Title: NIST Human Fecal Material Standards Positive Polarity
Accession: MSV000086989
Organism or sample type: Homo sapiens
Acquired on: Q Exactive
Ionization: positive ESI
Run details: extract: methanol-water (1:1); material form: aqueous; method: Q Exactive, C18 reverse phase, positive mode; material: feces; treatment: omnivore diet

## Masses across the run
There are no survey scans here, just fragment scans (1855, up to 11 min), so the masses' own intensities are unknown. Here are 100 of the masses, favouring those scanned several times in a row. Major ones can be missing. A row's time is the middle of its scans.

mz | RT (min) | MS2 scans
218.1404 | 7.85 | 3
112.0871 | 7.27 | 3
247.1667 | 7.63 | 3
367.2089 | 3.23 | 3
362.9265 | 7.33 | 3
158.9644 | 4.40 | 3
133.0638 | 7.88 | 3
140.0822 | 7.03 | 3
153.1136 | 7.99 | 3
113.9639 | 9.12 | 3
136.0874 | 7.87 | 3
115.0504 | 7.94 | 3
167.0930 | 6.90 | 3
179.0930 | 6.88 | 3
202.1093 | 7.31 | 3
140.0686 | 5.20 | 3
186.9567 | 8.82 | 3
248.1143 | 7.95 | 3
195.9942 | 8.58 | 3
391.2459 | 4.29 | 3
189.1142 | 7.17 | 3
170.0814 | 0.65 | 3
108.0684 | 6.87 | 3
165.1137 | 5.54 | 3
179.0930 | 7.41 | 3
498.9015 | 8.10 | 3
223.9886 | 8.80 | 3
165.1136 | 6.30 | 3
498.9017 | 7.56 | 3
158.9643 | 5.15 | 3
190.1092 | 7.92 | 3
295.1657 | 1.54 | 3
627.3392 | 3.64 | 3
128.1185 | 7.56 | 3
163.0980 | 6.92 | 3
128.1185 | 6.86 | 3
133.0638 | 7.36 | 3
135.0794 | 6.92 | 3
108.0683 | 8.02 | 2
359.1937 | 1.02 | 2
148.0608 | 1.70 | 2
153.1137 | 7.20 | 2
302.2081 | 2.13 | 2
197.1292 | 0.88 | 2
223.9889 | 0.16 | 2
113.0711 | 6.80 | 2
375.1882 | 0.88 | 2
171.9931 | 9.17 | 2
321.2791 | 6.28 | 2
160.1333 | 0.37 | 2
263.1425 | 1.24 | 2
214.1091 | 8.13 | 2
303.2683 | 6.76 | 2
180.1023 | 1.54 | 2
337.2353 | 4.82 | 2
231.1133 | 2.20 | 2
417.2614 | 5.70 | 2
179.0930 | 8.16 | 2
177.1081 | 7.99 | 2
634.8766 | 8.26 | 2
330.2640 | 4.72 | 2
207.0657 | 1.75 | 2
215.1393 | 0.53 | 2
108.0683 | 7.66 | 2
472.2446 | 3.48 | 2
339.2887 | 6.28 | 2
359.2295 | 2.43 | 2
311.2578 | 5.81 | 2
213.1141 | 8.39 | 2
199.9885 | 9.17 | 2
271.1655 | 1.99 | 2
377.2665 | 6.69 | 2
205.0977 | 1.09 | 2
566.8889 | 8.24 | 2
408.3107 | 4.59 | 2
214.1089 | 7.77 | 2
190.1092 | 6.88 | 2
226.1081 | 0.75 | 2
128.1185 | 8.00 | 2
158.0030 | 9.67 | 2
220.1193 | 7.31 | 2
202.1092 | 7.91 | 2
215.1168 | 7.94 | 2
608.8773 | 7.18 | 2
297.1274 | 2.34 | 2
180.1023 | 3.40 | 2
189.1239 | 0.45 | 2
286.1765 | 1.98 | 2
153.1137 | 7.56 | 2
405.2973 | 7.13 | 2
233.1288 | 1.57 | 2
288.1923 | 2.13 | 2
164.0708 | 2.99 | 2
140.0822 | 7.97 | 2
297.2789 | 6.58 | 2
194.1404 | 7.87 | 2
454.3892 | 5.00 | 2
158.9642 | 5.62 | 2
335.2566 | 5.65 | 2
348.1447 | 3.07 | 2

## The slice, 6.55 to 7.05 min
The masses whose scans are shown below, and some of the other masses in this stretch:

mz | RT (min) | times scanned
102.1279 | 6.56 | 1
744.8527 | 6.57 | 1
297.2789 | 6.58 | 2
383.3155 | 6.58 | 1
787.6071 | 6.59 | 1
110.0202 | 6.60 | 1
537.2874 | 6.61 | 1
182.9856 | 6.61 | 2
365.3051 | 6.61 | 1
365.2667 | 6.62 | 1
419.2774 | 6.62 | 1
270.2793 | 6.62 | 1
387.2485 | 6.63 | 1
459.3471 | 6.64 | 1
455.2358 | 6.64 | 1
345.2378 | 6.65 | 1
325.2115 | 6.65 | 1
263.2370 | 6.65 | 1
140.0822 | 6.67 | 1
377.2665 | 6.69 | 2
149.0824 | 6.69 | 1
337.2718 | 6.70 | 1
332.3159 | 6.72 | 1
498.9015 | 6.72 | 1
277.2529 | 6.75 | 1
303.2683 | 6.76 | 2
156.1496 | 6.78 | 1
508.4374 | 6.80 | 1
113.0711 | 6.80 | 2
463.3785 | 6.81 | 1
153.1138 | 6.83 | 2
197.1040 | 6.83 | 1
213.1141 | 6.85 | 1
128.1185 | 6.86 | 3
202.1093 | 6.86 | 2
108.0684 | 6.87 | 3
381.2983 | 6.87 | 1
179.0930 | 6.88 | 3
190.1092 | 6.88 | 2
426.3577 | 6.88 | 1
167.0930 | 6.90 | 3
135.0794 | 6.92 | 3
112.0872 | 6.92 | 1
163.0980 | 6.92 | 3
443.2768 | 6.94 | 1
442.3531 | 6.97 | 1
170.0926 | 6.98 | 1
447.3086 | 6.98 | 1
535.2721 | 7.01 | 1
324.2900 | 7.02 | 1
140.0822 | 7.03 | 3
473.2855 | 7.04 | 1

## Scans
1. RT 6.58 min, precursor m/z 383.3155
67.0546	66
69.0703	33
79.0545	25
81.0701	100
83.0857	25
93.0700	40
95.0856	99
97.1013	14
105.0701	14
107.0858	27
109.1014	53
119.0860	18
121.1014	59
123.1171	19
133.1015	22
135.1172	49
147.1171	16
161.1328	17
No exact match. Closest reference: Avocadyne Acetate, C#CCCCCCCCCCCCC(O)CC(O)COC(C)=O ([M+H]+ 327.2530), shifted by +56.0626 (+C4H8). Ion C23H43O4+, neutral C23H42O4. Most simply C4H8 more (longer chain), position undetermined. Treat the relationship as a lead only.
Annotated peaks:
  161.1328 = C12H17+
  147.1171 = C11H15+
  135.1172 = C10H15+
  133.1015 = C10H13+
  123.1171 = C9H15+
  121.1014 = C9H13+
  119.0860 = C9H11+
  109.1014 = C8H13+
  107.0858 = C8H11+
  105.0701 = C8H9+
  97.1013 = C7H13+
  95.0856 = C7H11+
  93.0700 = C7H9+
  83.0857 = C6H11+
  81.0701 = C6H9+
  79.0545 = C6H7+
  69.0703 = C5H9+
  67.0546 = C5H7+

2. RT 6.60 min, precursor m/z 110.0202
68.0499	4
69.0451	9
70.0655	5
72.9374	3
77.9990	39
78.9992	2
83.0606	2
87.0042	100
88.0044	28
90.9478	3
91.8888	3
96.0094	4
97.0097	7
Reads as inorganic or metal-containing ion. (p = 0.91)

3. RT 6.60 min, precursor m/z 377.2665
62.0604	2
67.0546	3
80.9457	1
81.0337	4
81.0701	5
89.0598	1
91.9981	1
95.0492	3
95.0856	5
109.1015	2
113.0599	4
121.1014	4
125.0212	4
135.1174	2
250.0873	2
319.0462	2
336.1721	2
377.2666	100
Ion C21H38NaO4+, likely [M+Na]+ of C21H38O4; structure open. A better scan would help confirm this. (p = 0.78).
Annotated peaks:
  377.2666 = C21H38NaO4+ (precursor)
  135.1174 = C10H15+
  125.0212 = C4H6NaO3+
  121.1014 = C9H13+
  113.0599 = C6H9O2+
  109.1015 = C8H13+
  95.0856 = C7H11+
  95.0492 = C6H7O+
  81.0701 = C6H9+
  81.0337 = C5H5O+
  67.0546 = C5H7+

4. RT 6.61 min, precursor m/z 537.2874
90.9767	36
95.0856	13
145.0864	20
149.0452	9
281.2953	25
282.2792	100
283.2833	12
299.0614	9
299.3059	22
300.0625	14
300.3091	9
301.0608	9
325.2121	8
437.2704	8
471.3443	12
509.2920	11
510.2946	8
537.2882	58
Mass differences fit CO to 509.2920. Low-mass fragments fit 145.0864 C7H13O3+, 95.0856 C7H11+.

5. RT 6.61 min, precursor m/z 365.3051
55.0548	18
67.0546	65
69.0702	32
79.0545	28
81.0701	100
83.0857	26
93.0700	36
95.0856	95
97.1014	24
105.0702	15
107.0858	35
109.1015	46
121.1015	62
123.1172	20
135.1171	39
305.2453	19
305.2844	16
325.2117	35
Appears at about the same time as scan 1, and together they fit one molecule, C23H42O4, as [M+H]+ there and [M+H-H2O]+ here. The ion is then C23H41O3+.
Annotated peaks:
  305.2844 = C21H37O+ (C2H4O2 lost)
  135.1171 = C10H15+
  123.1172 = C9H15+
  121.1015 = C9H13+
  109.1015 = C8H13+
  107.0858 = C8H11+
  105.0702 = C8H9+
  97.1014 = C7H13+
  95.0856 = C7H11+
  93.0700 = C7H9+
  83.0857 = C6H11+
  81.0701 = C6H9+
  79.0545 = C6H7+
  69.0702 = C5H9+
  67.0546 = C5H7+
  55.0548 = C4H7+

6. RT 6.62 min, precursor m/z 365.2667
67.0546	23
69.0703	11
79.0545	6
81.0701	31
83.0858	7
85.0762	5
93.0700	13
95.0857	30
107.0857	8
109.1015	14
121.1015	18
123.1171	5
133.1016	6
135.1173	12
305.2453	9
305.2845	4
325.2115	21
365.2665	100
Ion C20H38NaO4+, likely [M+Na]+ of C20H38O4; structure open. (p = 0.89). Class: Fatty Acyls.
Annotated peaks:
  365.2665 = C20H38NaO4+ (precursor)
  305.2453 = C18H34NaO2+ (C2H4O2 lost)
  135.1173 = C10H15+
  133.1016 = C10H13+
  123.1171 = C9H15+
  121.1015 = C9H13+
  109.1015 = C8H13+
  107.0857 = C8H11+
  95.0857 = C7H11+
  93.0700 = C7H9+
  83.0858 = C6H11+
  81.0701 = C6H9+
  79.0545 = C6H7+
  69.0703 = C5H9+
  67.0546 = C5H7+
Ranked candidates for C20H38O4 [M+Na]+:
  12-acetyloxyoctadecanoic acid, CCCCCCC(CCCCCCCCCCC(=O)O)OC(C)=O 0.14
  9-acetyloxyoctadecanoic acid, CCCCCCCCCC(CCCCCCCC(=O)O)OC(C)=O 0.08
  8-acetyloxyoctadecanoic acid, CCCCCCCCCCC(CCCCCCC(=O)O)OC(C)=O 0.05
  10-acetyloxyoctadecanoic acid, CCCCCCCCC(CCCCCCCCC(=O)O)OC(C)=O 0.05
  other 0.68

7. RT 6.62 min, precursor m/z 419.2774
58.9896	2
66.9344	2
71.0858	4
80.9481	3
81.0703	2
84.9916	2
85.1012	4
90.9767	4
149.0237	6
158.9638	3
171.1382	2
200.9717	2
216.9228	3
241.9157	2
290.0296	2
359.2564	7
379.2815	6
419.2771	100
Ion formula probably C23H40NaO5+. (p = 0.73).
Annotated peaks:
  419.2771 = C23H40NaO5+ (precursor)
  359.2564 = C21H36NaO3+ (C2H4O2 lost)
  171.1382 = C10H19O2+
  149.0237 = C8H5O3+
  85.1012 = C6H13+
  84.9916 = C3HO3+
  81.0703 = C6H9+
  71.0858 = C5H11+

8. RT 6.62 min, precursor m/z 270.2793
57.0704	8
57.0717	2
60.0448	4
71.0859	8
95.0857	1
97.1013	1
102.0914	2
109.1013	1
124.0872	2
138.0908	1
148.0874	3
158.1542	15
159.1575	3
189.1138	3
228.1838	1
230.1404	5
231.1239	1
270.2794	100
Ion C17H36NO+, likely [M+H]+ of C17H35NO; structure open. (p = 0.89).
Annotated peaks:
  270.2794 = C17H36NO+ (precursor)
  158.1542 = C9H20NO+
  109.1013 = C8H13+
  102.0914 = C5H12NO+
  97.1013 = C7H13+
  95.0857 = C7H11+
  71.0859 = C5H11+
  60.0448 = C2H6NO+
  57.0704 = C4H9+
Ranked candidates for C17H35NO [M+H]+:
  N-octylnonanamide, CCCCCCCCNC(=O)CCCCCCCC 0.10
  N,N-bis(2-ethylhexyl)formamide, CCCCC(CC)CN(C=O)CC(CC)CCCC 0.05
  7-methyl-N-octyloctanamide, CCCCCCCCNC(=O)CCCCCC(C)C 0.04
  other 0.81

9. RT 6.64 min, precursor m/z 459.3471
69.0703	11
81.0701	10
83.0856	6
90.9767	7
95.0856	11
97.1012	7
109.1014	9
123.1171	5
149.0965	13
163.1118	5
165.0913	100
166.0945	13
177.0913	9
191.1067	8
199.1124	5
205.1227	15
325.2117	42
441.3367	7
Ion C29H47O4+, likely [M+H]+ of C29H46O4; structure open. (p = 0.72). Class: Prenol lipids.
Annotated peaks:
  441.3367 = C29H45O3+ (H2O lost)
  205.1227 = C13H17O2+
  199.1124 = C14H15O+
  191.1067 = C12H15O2+
  177.0913 = C11H13O2+
  165.0913 = C10H13O2+
  163.1118 = C11H15O+
  149.0965 = C10H13O+
  123.1171 = C9H15+
  109.1014 = C8H13+
  97.1012 = C7H13+
  95.0856 = C7H11+
  83.0856 = C6H11+
  81.0701 = C6H9+
  69.0703 = C5H9+
Ranked candidates for C29H46O4 [M+H]+:
  CC(=CCCC(C)CCCC(C)CCCC1(C)CCc2c(C)c(O)c(C)c(C)c2O1)C(=O)O (in silico) 0.14
  Cc1c(C)c2c(c(C=O)c1O)CCC(C)(C(=O)CCC(C)CCCC(C)CCCC(C)C)O2 0.10
  other 0.76

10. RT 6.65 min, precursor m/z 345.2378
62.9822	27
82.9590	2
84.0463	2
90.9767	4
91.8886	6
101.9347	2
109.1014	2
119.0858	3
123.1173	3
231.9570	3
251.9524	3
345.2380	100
Low-mass fragments fit 123.1173 C9H15+, 119.0858 C9H11+, 109.1014 C8H13+.

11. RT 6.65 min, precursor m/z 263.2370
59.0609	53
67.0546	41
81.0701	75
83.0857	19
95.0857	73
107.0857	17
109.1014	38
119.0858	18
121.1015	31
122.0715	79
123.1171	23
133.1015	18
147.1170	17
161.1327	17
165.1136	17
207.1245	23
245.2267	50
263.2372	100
Ion formula C18H31O+; adduct and structure open. (p = 1.00).
Annotated peaks:
  263.2372 = C18H31O+ (precursor)
  245.2267 = C18H29+ (H2O lost)
  161.1327 = C12H17+
  147.1170 = C11H15+
  133.1015 = C10H13+
  123.1171 = C9H15+
  121.1015 = C9H13+
  119.0858 = C9H11+
  109.1014 = C8H13+
  107.0857 = C8H11+
  95.0857 = C7H11+
  83.0857 = C6H11+
  81.0701 = C6H9+
  67.0546 = C5H7+

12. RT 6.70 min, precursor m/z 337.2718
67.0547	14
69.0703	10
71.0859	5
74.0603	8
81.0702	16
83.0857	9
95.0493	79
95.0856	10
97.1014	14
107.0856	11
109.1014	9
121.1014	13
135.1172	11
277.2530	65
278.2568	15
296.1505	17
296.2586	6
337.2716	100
Tentatively methyl 11-hydroxyoctadecanoate, CCCCCCCC(O)CCCCCCCCCC(=O)OC or a related isomer (C19H38O3, [M+Na]+). (p = 0.50). Class: Fatty Acyls. This ion alone may not settle the call.
Annotated peaks:
  337.2716 = C19H38NaO3+ (precursor)
  277.2530 = C19H33O+
  135.1172 = C10H15+
  121.1014 = C9H13+
  109.1014 = C8H13+
  107.0856 = C8H11+
  97.1014 = C7H13+
  95.0856 = C7H11+
  95.0493 = C6H7O+
  83.0857 = C6H11+
  81.0702 = C6H9+
  71.0859 = C5H11+
  69.0703 = C5H9+
  67.0547 = C5H7+

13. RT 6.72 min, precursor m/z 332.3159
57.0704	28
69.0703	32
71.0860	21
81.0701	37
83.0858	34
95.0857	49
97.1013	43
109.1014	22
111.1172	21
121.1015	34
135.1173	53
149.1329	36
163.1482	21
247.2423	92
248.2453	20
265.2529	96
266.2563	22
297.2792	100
Elutes with scan 12, and together they fit one molecule, C19H38O3, as [M+Na]+ there and [M+NH4]+ here. The ion is then C19H42NO3+.
Annotated peaks:
  297.2792 = C19H37O2+ (H2O + NH3 lost)
  265.2529 = C18H33O+
  247.2423 = C18H31+
  163.1482 = C12H19+
  149.1329 = C11H17+
  135.1173 = C10H15+
  121.1015 = C9H13+
  111.1172 = C8H15+
  109.1014 = C8H13+
  97.1013 = C7H13+
  95.0857 = C7H11+
  83.0858 = C6H11+
  81.0701 = C6H9+
  71.0860 = C5H11+
  69.0703 = C5H9+
  57.0704 = C4H9+
Ranked candidates for C19H38O3 [M+NH4]+:
  Methyl 12-hydroxyoctadecanoate, CCCCCCC(O)CCCCCCCCCCC(=O)OC 0.14
  methyl 10-hydroxyoctadecanoate, CCCCCCCCC(O)CCCCCCCCC(=O)OC 0.10
  methyl (9R)-9-hydroxyoctadecanoate, CCCCCCCCCC(O)CCCCCCCC(=O)OC 0.08
  methyl 11-hydroxyoctadecanoate, CCCCCCCC(O)CCCCCCCCCC(=O)OC 0.07
  methyl 13-hydroxyoctadecanoate, CCCCCC(O)CCCCCCCCCCCC(=O)OC 0.03
  other 0.58

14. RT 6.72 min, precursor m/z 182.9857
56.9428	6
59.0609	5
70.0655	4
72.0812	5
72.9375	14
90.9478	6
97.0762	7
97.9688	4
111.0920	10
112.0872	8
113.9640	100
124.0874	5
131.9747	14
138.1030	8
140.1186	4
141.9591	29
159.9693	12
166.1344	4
Reads as inorganic or metal-containing ion. (p = 0.80)

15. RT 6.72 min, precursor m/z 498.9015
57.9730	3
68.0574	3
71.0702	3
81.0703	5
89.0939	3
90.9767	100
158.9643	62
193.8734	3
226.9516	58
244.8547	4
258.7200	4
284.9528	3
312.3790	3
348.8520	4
Reads as salt cluster ion. (p = 0.96)

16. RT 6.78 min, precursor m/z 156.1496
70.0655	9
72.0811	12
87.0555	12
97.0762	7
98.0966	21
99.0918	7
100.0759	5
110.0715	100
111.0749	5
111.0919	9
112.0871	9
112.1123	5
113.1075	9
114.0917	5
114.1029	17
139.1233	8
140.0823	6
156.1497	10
Ion formula probably C8H18N3+. Some main peaks are unassigned, so the spectrum may be mixed.

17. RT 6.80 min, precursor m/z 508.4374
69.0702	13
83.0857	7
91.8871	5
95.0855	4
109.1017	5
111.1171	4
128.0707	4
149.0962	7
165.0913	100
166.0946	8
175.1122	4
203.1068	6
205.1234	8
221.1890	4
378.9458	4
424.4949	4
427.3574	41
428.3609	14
Ion C31H58NO4+, likely [M+NH4]+ of C31H54O4; structure open. (p = 0.83). Class: Prenol lipids.
Annotated peaks:
  427.3574 = C29H47O2+
  205.1234 = C13H17O2+
  203.1068 = C13H15O2+
  175.1122 = C12H15O+
  165.0913 = C10H13O2+
  149.0962 = C10H13O+
  111.1171 = C8H15+
  109.1017 = C8H13+
  95.0855 = C7H11+
  83.0857 = C6H11+
  69.0702 = C5H9+

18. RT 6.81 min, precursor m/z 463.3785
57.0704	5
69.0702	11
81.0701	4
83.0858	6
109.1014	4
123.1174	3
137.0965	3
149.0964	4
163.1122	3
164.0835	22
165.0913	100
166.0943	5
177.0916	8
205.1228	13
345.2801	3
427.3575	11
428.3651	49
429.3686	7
Tentatively Cc1c(C)c2c(c(C)c1O)CCC(C)(CCCC(C)CCCC(C)(O)CCCC(C)(C)O)O2 or a related isomer (C29H50O4, [M+H]+). (p = 0.51). Class: Prenol lipids.
Annotated peaks:
  428.3651 = C29H48O2+•
  427.3575 = C29H47O2+ (2 H2O lost)
  205.1228 = C13H17O2+
  177.0916 = C11H13O2+
  165.0913 = C10H13O2+
  164.0835 = C10H12O2+•
  149.0964 = C10H13O+
  83.0858 = C6H11+
  69.0702 = C5H9+
  57.0704 = C4H9+
Ranked candidates for C29H50O4 [M+H]+:
  Cc1c(C)c2c(c(C)c1O)CCC(C)(CCCC(C)CCCC(C)(O)CCCC(C)(C)O)O2 0.14
  Cc1c(C)c2c(c(C)c1O)CCC(C)(CCCC(C)CC(O)CC(C)CCCC(C)(C)O)O2 0.05
  other 0.81

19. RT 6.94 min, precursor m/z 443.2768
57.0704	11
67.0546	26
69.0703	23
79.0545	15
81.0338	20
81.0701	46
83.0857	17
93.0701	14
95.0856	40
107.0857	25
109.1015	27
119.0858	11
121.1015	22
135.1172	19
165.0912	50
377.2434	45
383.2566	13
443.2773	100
Ion C25H40NaO5+, likely [M+Na]+ of C25H40O5; structure open. (p = 0.95).
Annotated peaks:
  443.2773 = C25H40NaO5+ (precursor)
  383.2566 = C23H36NaO3+ (C2H4O2 lost)
  165.0912 = C10H13O2+
  135.1172 = C10H15+
  121.1015 = C9H13+
  119.0858 = C9H11+
  109.1015 = C8H13+
  107.0857 = C8H11+
  95.0856 = C7H11+
  93.0701 = C7H9+
  83.0857 = C6H11+
  81.0701 = C6H9+
  81.0338 = C5H5O+
  79.0545 = C6H7+
  69.0703 = C5H9+
  67.0546 = C5H7+
  57.0704 = C4H9+

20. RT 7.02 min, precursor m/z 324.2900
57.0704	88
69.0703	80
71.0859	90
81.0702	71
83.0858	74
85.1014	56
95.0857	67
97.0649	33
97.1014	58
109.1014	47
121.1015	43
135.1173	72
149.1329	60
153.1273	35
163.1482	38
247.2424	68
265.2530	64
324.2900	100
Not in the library, but it fragments like FA 18:1 amide offset by +42.0106 = +C2H2O. Ion C20H38NO2+, neutral C20H37NO2. Likely change: an acetyl group added. The scaffold is a hypothesis.
Annotated peaks:
  324.2900 = C20H38NO2+ (precursor)
  265.2530 = C18H33O+ (C2H5NO lost)
  247.2424 = C18H31+ (C2H7NO2 lost)
  163.1482 = C12H19+
  153.1273 = C10H17O+
  149.1329 = C11H17+
  135.1173 = C10H15+
  121.1015 = C9H13+
  109.1014 = C8H13+
  97.1014 = C7H13+
  97.0649 = C6H9O+
  95.0857 = C7H11+
  85.1014 = C6H13+
  83.0858 = C6H11+
  81.0702 = C6H9+
  71.0859 = C5H11+
  69.0703 = C5H9+
  57.0704 = C4H9+

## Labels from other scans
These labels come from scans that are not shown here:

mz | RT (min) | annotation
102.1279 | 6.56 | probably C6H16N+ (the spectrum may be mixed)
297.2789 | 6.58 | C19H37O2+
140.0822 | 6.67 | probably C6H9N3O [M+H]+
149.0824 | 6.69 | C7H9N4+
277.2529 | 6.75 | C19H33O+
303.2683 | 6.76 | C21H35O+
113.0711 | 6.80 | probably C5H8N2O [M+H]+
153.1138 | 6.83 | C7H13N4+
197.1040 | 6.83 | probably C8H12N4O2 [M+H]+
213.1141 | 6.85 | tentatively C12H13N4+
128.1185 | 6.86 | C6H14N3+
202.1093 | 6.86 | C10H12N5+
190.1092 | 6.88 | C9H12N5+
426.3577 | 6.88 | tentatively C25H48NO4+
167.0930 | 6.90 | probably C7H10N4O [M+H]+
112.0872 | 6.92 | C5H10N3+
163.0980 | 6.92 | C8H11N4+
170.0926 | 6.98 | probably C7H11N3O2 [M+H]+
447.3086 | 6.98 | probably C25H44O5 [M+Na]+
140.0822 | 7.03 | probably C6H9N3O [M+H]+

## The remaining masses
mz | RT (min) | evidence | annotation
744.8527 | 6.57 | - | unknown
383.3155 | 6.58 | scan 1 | probably C23H42O4 [M+H]+
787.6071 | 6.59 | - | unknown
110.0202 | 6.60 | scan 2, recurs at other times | probably an inorganic or metal-containing ion (perhaps background, or a peak's tail)
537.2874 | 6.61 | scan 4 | unknown
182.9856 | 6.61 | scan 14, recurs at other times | probably an inorganic or metal-containing ion (perhaps background, or a peak's tail)
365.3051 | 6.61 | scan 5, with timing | probably [M+H-H2O]+ of the molecule that gives 383.3155 (C23H42O4)
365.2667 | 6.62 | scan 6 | probably C20H38O4 [M+Na]+
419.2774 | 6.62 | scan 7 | tentatively C23H40NaO5+
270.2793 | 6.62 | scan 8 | probably C17H35NO [M+H]+
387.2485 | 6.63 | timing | probably [M+2Na-H]+ of the molecule that gives 365.2667 (C20H38O4)
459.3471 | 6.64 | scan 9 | probably C29H46O4 [M+H]+
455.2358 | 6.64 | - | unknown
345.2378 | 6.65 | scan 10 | unknown
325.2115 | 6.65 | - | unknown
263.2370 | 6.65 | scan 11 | C18H31O+
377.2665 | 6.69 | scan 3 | probably C21H38O4 [M+Na]+
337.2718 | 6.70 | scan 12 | tentatively methyl 11-hydroxyoctadecanoate or an isomer, C19H38O3 [M+Na]+
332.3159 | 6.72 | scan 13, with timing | probably [M+NH4]+ of the molecule that gives 337.2718 (tentatively methyl 11-hydroxyoctadecanoate or an isomer)
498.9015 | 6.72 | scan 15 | probably a salt cluster ion
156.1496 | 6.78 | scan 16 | tentatively C8H18N3+ (the spectrum may be mixed)
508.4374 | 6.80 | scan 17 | probably C31H54O4 [M+NH4]+
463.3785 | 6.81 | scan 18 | tentatively Cc1c(C)c2c(c(C)c1O)CCC(C)(CCCC(C)CCCC(C)(O)CCCC(C)(C)O)O2 or an isomer, C29H50O4 [M+H]+
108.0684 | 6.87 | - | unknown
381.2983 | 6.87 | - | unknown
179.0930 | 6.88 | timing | probably [M+H-H2O]+ of the molecule that gives 197.1040 (C8H12N4O2)
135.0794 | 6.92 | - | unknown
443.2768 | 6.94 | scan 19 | probably C25H40O5 [M+Na]+
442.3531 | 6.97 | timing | probably [M+NH4]+ of the molecule that gives 447.3086 (C25H44O5)
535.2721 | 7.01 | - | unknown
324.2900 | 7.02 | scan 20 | C20H38NO2+
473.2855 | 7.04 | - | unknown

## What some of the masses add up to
- At 6.58 min, 2 masses probably come from one molecule, C23H42O4: 383.3155 [M+H]+ and 365.3051 [M+H-H2O]+.
- At 6.62 min, 2 masses probably come from one molecule, C20H38O4: 365.2667 [M+Na]+ and 387.2485 [M+2Na-H]+.
- At 6.70 min, 2 masses probably come from one molecule, tentatively methyl 11-hydroxyoctadecanoate or an isomer (C19H38O3): 337.2718 [M+Na]+ and 332.3159 [M+NH4]+.
- At 6.83 min, 2 masses probably come from one molecule, C8H12N4O2: 197.1040 [M+H]+ and 179.0930 [M+H-H2O]+.
- At 6.98 min, 2 masses probably come from one molecule, C25H44O5: 447.3086 [M+Na]+ and 442.3531 [M+NH4]+.